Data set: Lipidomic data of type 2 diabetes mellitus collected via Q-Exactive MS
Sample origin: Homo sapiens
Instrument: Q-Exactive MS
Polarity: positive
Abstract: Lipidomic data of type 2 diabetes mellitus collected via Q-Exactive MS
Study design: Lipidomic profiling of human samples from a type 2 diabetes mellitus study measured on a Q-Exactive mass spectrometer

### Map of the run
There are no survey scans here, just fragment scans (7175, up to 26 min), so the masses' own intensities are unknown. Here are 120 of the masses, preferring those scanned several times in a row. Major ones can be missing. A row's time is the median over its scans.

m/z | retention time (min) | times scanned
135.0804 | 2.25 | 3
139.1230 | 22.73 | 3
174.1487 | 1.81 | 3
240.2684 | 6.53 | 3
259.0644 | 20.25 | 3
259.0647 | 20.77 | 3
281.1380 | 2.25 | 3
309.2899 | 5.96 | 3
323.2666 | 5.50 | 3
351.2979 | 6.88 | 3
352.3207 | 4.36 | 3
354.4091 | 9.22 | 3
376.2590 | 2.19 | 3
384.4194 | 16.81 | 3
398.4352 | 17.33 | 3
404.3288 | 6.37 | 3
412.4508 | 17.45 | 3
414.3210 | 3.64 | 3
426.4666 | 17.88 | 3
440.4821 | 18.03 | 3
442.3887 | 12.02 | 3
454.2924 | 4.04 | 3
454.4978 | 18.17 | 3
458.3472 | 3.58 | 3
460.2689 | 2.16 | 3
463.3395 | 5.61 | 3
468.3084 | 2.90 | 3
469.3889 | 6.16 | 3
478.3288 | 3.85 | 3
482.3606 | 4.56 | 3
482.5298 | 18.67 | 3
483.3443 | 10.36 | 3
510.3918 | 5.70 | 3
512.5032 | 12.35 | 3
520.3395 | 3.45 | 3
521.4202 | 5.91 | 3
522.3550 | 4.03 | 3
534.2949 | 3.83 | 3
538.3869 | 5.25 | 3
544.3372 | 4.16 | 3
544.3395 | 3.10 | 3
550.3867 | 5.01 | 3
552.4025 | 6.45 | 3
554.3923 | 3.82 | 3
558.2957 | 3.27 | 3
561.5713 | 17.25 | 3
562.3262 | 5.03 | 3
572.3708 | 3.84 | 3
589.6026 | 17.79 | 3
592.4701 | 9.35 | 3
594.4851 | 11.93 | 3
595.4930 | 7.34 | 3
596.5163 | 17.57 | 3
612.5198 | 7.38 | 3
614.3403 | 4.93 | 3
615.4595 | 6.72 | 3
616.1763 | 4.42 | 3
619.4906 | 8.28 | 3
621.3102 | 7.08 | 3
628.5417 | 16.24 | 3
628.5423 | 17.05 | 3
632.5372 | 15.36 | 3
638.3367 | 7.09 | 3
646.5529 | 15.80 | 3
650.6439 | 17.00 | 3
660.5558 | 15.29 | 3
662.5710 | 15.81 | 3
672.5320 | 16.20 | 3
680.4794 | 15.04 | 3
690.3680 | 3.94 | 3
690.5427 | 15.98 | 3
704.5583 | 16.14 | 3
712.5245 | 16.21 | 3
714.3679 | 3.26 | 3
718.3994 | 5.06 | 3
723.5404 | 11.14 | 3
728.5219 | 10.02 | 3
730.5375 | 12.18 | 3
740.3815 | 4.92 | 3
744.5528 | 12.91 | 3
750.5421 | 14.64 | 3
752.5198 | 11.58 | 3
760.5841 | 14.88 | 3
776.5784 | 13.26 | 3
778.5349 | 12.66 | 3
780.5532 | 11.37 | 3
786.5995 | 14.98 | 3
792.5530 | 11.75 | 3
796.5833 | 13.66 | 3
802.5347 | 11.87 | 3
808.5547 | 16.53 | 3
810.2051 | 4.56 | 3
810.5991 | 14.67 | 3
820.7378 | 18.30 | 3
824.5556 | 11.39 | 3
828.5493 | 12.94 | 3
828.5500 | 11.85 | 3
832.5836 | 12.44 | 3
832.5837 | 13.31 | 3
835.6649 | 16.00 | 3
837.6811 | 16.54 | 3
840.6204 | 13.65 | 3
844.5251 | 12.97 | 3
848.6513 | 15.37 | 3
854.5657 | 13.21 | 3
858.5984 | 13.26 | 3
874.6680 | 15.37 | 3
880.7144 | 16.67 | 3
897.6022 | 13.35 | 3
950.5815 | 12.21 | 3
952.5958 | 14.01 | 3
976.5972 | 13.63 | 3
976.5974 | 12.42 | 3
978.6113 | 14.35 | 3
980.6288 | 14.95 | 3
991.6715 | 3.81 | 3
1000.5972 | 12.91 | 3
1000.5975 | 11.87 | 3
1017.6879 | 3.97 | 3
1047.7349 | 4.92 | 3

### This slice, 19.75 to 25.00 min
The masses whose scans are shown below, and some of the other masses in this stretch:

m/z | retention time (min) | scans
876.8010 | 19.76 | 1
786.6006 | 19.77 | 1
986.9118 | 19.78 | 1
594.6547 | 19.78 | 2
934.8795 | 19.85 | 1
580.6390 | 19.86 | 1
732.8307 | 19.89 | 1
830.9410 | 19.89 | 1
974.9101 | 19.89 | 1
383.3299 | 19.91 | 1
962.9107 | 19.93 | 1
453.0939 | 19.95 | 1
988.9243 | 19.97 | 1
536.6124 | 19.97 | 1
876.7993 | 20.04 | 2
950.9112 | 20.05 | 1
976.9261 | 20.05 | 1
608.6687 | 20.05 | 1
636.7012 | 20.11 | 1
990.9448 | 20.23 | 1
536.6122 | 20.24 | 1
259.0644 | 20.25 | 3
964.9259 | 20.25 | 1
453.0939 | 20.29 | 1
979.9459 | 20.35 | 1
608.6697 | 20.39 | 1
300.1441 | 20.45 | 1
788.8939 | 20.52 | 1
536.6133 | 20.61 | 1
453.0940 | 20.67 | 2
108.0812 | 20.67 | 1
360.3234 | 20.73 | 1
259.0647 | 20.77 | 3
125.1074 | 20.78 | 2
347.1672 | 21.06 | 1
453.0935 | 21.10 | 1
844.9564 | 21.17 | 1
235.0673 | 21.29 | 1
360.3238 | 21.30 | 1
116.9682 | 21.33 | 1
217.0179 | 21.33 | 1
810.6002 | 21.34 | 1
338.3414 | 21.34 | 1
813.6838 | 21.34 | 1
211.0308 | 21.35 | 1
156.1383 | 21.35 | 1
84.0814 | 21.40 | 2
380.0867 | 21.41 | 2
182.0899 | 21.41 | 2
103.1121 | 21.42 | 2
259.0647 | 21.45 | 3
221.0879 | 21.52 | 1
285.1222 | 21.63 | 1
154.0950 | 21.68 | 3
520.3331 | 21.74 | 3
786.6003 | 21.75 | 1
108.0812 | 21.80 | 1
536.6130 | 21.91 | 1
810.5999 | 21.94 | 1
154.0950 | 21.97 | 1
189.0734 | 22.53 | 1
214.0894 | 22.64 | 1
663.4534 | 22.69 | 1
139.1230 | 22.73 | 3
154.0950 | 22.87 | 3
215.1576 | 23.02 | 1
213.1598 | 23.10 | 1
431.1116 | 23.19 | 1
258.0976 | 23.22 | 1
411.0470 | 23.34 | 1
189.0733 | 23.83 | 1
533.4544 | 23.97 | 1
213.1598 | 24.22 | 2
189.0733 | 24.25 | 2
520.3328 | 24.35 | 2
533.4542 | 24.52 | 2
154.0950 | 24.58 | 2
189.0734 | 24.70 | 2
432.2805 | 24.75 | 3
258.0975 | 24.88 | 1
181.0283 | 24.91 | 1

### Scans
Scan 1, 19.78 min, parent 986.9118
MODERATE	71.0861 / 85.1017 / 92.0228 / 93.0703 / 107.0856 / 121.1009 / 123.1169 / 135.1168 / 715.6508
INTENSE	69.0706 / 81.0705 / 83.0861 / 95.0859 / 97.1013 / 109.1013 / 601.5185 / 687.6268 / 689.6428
Ion formula C63H120NO6+; adduct and structure open. Likely class: Glycerolipids.
Annotated peaks:
- 715.6508 C46H85NO4+•
- 601.5185 C39H69O4+
- 135.1168 C10H15+
- 123.1169 C9H15+
- 121.1009 C9H13+
- 109.1013 C8H13+
- 107.0856 C8H11+
- 97.1013 C7H13+
- 95.0859 C7H11+
- 93.0703 C7H9+
- 85.1017 C6H13+
- 83.0861 C6H11+
- 81.0705 C6H9+
- 71.0861 C5H11+
- 69.0706 C5H9+

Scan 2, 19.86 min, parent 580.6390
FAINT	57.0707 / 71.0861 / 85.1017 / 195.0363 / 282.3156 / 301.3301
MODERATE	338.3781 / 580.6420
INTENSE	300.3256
Ion formula probably C39H82NO+.

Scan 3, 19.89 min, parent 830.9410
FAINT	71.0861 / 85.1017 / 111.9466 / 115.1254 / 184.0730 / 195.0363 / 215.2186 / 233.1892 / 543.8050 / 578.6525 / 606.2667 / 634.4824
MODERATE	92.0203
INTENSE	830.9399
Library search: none. No confident formula. By mass alone: 85.1017 C6H13+, 71.0861 C5H11+.

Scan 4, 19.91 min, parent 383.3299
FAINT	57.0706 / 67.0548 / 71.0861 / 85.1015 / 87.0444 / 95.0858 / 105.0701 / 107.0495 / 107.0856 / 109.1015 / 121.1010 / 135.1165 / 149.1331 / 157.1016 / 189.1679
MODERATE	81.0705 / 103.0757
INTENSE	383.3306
Likely formula C27H42O ([M+H]+, ion C27H43O+). Likely class: Steroids and steroid derivatives.
Annotated peaks:
- 383.3306 C27H43O+ precursor
- 157.1016 C12H13+
- 149.1331 C11H17+
- 135.1165 C10H15+
- 121.1010 C9H13+
- 109.1015 C8H13+
- 107.0856 C8H11+
- 107.0495 C7H7O+
- 105.0701 C8H9+
- 95.0858 C7H11+
- 85.1015 C6H13+
- 81.0705 C6H9+
- 71.0861 C5H11+
- 67.0548 C5H7+
- 57.0706 C4H9+
Possible structures for C27H42O [M+H]+ (probability):
- 3,5-cholestadien-7-one, CC(C)CCCC(C)C1CCC2C3C(=O)C=C4C=CCCC4(C)C3CCC12C 38%
- CC(C)CCCC(C)C1CCC2C3=CC=C4CC(=O)CCC4(C)C3CCC21C 13%
- CC(C)CCCC(C)C1CCC2C3C(C=O)=C4C=CCCC4(C)C3CCC12C 6%
- CC(C)CCCC(C)C1CCC2C3CC(=O)C4=CC=CCC4(C)C3CCC12C 3%
- something else 40%

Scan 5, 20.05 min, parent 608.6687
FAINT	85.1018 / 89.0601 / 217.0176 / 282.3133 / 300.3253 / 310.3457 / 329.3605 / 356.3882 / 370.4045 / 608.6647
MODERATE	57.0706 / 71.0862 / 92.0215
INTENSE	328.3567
Ion formula C41H86NO+; adduct and structure open.

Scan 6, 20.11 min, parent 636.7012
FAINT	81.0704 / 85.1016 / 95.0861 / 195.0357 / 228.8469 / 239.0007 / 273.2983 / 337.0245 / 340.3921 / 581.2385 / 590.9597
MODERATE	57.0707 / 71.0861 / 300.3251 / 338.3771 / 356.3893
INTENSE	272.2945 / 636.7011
Ion formula probably C43H90NO+.

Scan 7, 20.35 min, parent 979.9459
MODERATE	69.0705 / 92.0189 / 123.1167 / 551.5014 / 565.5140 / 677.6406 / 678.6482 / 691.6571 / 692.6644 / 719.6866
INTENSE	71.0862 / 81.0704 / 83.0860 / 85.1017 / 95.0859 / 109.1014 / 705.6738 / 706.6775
Ion formula C62H124NO6+; adduct and structure open. Likely class: Glycerolipids. What was isolated is the M+1 isotope of that ion.

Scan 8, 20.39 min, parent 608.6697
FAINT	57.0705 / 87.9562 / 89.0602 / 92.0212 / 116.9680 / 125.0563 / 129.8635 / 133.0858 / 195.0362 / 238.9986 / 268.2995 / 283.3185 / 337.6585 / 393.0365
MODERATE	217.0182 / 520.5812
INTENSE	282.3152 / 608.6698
Ion formula probably C41H86NO+.

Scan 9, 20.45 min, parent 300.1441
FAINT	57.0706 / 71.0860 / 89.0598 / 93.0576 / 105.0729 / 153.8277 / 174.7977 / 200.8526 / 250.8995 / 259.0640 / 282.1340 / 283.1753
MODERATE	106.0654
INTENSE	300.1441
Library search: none. Ranked ion formulas (unconfirmed): C14H22NO6+, score 0.95. If right, neutral C14H21NO6, [M+H]+. Under C14H22NO6+: assigned ions: 282.1340 C14H20NO5+, 106.0654 C7H8N+. Losses from the precursor: H2O to 282.1340.

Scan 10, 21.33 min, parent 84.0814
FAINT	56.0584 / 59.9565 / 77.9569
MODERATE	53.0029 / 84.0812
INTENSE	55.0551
Ion formula probably C5H10N+.
Annotated peaks:
- 84.0812 C5H10N+ precursor
- 55.0551 C4H7+

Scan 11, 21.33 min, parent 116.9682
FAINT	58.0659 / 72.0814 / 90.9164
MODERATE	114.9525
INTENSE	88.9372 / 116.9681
Likely inorganic or metal-containing ion.

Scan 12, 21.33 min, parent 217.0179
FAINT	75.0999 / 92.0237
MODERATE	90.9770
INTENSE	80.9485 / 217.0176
Likely inorganic or metal-containing ion. This scan alone may not settle the call.

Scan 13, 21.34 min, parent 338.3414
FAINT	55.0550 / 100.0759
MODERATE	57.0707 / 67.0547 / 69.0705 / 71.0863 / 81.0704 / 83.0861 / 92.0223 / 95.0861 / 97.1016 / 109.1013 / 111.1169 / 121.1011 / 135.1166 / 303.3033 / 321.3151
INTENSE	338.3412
Likely formula C22H43NO ([M+H]+, ion C22H44NO+). Likely class: Fatty Acyls.
Annotated peaks:
- 338.3412 C22H44NO+ precursor
- 321.3151 C22H41O+
- 135.1166 C10H15+
- 121.1011 C9H13+
- 111.1169 C8H15+
- 109.1013 C8H13+
- 100.0759 C5H10NO+
- 97.1016 C7H13+
- 95.0861 C7H11+
- 83.0861 C6H11+
- 81.0704 C6H9+
- 71.0863 C5H11+
- 69.0705 C5H9+
- 67.0547 C5H7+
- 57.0707 C4H9+
- 55.0550 C4H7+

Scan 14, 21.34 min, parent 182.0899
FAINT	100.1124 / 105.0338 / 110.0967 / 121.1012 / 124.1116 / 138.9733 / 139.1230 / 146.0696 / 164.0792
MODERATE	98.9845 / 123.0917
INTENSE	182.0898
Ion formula C6H13N3NaO2+; adduct and structure open. Another ion of the same compound would help confirm this.

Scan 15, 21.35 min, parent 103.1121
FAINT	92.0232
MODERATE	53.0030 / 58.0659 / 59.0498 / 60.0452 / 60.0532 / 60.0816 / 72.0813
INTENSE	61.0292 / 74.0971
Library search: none. No confident formula. By mass alone: 74.0971 C4H12N+, 72.0813 C4H10N+.

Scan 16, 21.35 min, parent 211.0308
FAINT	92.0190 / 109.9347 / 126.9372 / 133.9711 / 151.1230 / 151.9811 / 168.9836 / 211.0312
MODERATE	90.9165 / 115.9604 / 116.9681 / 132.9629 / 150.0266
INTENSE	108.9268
Likely inorganic or metal-containing ion.

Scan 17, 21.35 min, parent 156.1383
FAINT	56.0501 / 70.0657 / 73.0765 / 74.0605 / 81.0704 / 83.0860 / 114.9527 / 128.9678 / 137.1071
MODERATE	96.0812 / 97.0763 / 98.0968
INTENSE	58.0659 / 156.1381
[M+H]+ of C9H17NO; best candidate, uncertain: Triacetonamine, CC1(C)CC(=O)CC(C)(C)N1.
Annotated peaks:
- 156.1381 C9H18NO+ precursor
- 98.0968 C6H12N+
- 96.0812 C6H10N+
- 83.0860 C6H11+
- 81.0704 C6H9+
- 74.0605 C3H8NO+
- 70.0657 C4H8N+
- 58.0659 C3H8N+
- 56.0501 C3H6N+
Possible structures for C9H17NO [M+H]+ (probability):
- Triacetonamine, CC1(C)CC(=O)CC(C)(C)N1 64%
- something else 36%

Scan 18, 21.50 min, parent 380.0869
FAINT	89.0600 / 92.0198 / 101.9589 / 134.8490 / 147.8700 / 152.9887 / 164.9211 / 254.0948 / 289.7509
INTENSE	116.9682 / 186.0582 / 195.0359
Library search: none. Ranked ion formulas (unconfirmed): C17H16F2N3O3S+, score 0.53. If right, neutral C17H15F2N3O3S, [M+H]+. Under C17H16F2N3O3S+: peaks explained: 254.0948 C11H13FN3O3+, 186.0582 C8H12NO2S+.

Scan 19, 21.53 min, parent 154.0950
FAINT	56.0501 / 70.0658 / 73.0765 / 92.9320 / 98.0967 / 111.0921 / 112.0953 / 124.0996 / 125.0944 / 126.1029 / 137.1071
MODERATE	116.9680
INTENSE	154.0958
Ion formula C5H13N3NaO+; adduct and structure open. Another ion of the same compound would help confirm this.

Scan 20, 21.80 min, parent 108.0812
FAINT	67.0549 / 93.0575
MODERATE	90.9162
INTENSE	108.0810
Likely formula C7H9N ([M+H]+, ion C7H10N+).

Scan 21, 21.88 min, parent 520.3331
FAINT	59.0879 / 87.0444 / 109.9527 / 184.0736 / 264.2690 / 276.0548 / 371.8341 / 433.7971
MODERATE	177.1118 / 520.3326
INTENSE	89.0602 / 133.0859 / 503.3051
[M+NH4]+ of C22H46O12; best candidate, uncertain: undecaethylene glycol, OCCOCCOCCOCCOCCOCCOCCOCCOCCOCCOCCO. Likely class: Organooxygen compounds.
Annotated peaks:
- 520.3326 C22H50NO12+ precursor
- 264.2690 C18H34N+
- 177.1118 C8H17O4+
- 133.0859 C6H13O3+
- 89.0602 C4H9O2+
- 87.0444 C4H7O2+
Possible structures for C22H46O12 [M+NH4]+ (probability):
- undecaethylene glycol, OCCOCCOCCOCCOCCOCCOCCOCCOCCOCCOCCO 61%
- something else 39%

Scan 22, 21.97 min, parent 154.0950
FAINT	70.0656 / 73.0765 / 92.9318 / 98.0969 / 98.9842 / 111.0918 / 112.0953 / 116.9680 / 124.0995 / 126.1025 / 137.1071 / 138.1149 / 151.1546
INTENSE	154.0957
Ion formula C5H13N3NaO+; adduct and structure open. Another ion of the same compound would help confirm this.

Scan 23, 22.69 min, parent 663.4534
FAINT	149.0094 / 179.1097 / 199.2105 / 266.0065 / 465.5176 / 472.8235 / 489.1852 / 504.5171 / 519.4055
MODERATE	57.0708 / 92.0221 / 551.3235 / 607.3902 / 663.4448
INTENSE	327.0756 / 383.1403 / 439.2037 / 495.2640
Ion formula probably C42H64O4P+. This spectrum alone may not be enough to confirm it.

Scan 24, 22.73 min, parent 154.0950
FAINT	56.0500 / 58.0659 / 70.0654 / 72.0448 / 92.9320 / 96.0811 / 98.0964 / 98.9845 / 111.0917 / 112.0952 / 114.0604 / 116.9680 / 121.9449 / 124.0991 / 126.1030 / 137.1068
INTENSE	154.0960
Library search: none. No confident formula. By mass alone: 72.0448 C3H6NO+, 70.0654 C4H8N+, 56.0500 C3H6N+.

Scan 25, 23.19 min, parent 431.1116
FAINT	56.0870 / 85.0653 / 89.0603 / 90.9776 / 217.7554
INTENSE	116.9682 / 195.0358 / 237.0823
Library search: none. No confident formula. By mass alone: 89.0603 C4H9O2+, 85.0653 C5H9O+.

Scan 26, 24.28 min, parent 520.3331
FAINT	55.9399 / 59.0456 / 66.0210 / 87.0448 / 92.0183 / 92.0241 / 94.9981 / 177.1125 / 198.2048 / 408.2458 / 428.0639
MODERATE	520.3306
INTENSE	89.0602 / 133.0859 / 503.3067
[M+NH4]+ of C22H46O12; best candidate, uncertain: undecaethylene glycol, OCCOCCOCCOCCOCCOCCOCCOCCOCCOCCOCCO. Likely class: Organooxygen compounds.
Annotated peaks:
- 520.3306 C22H50NO12+ precursor
- 503.3067 C22H47O12+
- 177.1125 C8H17O4+
- 133.0859 C6H13O3+
- 89.0602 C4H9O2+
Possible structures for C22H46O12 [M+NH4]+ (probability):
- undecaethylene glycol, OCCOCCOCCOCCOCCOCCOCCOCCOCCOCCOCCO 61%
- something else 39%

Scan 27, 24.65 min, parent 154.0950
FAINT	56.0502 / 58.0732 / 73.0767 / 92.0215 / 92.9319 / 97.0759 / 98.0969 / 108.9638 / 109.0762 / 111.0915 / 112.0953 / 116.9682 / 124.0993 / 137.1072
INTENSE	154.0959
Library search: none. No confident formula. By mass alone: 73.0767 C3H9N2+.

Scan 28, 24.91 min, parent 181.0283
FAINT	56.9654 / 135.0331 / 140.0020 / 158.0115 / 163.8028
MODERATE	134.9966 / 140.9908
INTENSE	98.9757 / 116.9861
Probably not a sample metabolite as such: calcium adduct ion, CaC6H9N2O2+.

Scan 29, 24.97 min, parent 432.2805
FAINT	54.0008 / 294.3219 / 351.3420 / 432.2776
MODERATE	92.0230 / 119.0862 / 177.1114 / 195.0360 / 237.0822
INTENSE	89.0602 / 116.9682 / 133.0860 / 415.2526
Ion formula probably C18H42NO10+. This spectrum alone may not be enough to confirm it.

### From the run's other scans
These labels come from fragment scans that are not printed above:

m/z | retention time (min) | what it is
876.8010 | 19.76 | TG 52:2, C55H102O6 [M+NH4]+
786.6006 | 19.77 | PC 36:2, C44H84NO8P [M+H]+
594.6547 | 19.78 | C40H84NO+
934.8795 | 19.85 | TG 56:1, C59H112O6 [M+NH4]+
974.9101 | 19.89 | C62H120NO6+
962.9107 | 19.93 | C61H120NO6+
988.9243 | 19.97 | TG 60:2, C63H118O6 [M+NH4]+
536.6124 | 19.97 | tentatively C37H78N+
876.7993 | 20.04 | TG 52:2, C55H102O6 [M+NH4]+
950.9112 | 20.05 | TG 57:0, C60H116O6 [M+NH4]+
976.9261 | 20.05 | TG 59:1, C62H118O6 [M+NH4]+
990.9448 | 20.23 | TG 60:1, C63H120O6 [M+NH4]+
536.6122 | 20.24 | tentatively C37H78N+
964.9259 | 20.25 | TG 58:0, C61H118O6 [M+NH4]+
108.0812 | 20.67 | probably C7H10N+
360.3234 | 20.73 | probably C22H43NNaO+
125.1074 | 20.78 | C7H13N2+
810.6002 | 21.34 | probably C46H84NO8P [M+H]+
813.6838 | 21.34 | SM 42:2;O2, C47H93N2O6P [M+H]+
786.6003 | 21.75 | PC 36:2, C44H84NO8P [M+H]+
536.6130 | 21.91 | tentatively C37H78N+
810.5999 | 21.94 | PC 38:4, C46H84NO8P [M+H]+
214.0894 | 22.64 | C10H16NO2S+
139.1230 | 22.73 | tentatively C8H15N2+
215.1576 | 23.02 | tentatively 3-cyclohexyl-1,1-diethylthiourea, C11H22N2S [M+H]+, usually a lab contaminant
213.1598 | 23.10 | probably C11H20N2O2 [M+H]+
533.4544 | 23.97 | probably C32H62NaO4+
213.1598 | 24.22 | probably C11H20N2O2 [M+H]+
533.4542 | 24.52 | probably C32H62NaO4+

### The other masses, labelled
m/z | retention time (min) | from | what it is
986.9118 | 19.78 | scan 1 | C63H120NO6+
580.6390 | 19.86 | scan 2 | tentatively C39H82NO+
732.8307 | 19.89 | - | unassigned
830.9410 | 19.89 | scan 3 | unassigned
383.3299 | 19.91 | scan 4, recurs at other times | probably C27H42O [M+H]+ (perhaps background, or a peak's tail)
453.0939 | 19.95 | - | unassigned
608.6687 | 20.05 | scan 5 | probably C41H86NO+
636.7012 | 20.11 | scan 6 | tentatively C43H90NO+
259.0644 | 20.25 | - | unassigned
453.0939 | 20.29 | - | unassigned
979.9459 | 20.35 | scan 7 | perhaps an isotope peak of C62H124NO6+
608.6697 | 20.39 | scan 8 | tentatively C41H86NO+
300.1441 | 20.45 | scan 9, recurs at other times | unassigned (perhaps background, or a peak's tail)
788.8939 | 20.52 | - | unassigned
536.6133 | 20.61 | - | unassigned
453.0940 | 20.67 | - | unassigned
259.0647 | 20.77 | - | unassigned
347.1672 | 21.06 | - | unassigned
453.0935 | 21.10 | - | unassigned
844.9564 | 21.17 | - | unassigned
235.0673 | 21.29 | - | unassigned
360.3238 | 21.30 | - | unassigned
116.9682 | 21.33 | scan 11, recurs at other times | probably an inorganic or metal-containing ion (perhaps background, or a peak's tail)
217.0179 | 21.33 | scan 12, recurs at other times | probably an inorganic or metal-containing ion (perhaps background, or a peak's tail)
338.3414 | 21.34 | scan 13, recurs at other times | probably C22H43NO [M+H]+ (perhaps background, or a peak's tail)
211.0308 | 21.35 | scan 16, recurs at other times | probably an inorganic or metal-containing ion (perhaps background, or a peak's tail)
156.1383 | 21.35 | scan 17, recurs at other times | tentatively Triacetonamine, C9H17NO [M+H]+, usually a lab contaminant (perhaps background, or a peak's tail)
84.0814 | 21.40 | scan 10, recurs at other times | tentatively C5H10N+ (perhaps background, or a peak's tail)
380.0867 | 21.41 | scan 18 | unassigned
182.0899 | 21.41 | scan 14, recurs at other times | probably C6H13N3NaO2+ (perhaps background, or a peak's tail)
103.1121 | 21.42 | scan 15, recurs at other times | unassigned (perhaps background, or a peak's tail)
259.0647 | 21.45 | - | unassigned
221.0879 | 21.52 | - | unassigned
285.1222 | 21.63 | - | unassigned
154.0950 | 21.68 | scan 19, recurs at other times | probably C5H13N3NaO+ (perhaps background, or a peak's tail)
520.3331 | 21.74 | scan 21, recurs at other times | tentatively undecaethylene glycol, C22H46O12 [M+NH4]+, usually a lab contaminant (perhaps background, or a peak's tail)
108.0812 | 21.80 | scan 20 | probably C7H9N [M+H]+
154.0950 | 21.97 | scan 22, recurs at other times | probably C5H13N3NaO+ (perhaps background, or a peak's tail)
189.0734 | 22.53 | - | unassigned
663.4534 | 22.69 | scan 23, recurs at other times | tentatively C42H64O4P+ (perhaps background, or a peak's tail)
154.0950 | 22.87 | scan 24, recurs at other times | unassigned (perhaps background, or a peak's tail)
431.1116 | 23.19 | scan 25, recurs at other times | unassigned (perhaps background, or a peak's tail)
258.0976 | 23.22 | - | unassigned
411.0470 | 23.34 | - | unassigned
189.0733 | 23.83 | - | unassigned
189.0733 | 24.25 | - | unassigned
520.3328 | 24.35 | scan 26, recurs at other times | tentatively undecaethylene glycol, C22H46O12 [M+NH4]+, usually a lab contaminant (perhaps background, or a peak's tail)
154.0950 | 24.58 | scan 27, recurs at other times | unassigned (perhaps background, or a peak's tail)
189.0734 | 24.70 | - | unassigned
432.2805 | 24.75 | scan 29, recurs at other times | tentatively C18H42NO10+ (perhaps background, or a peak's tail)
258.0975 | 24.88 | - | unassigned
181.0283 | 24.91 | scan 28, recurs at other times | probably a calcium adduct ion (perhaps background, or a peak's tail)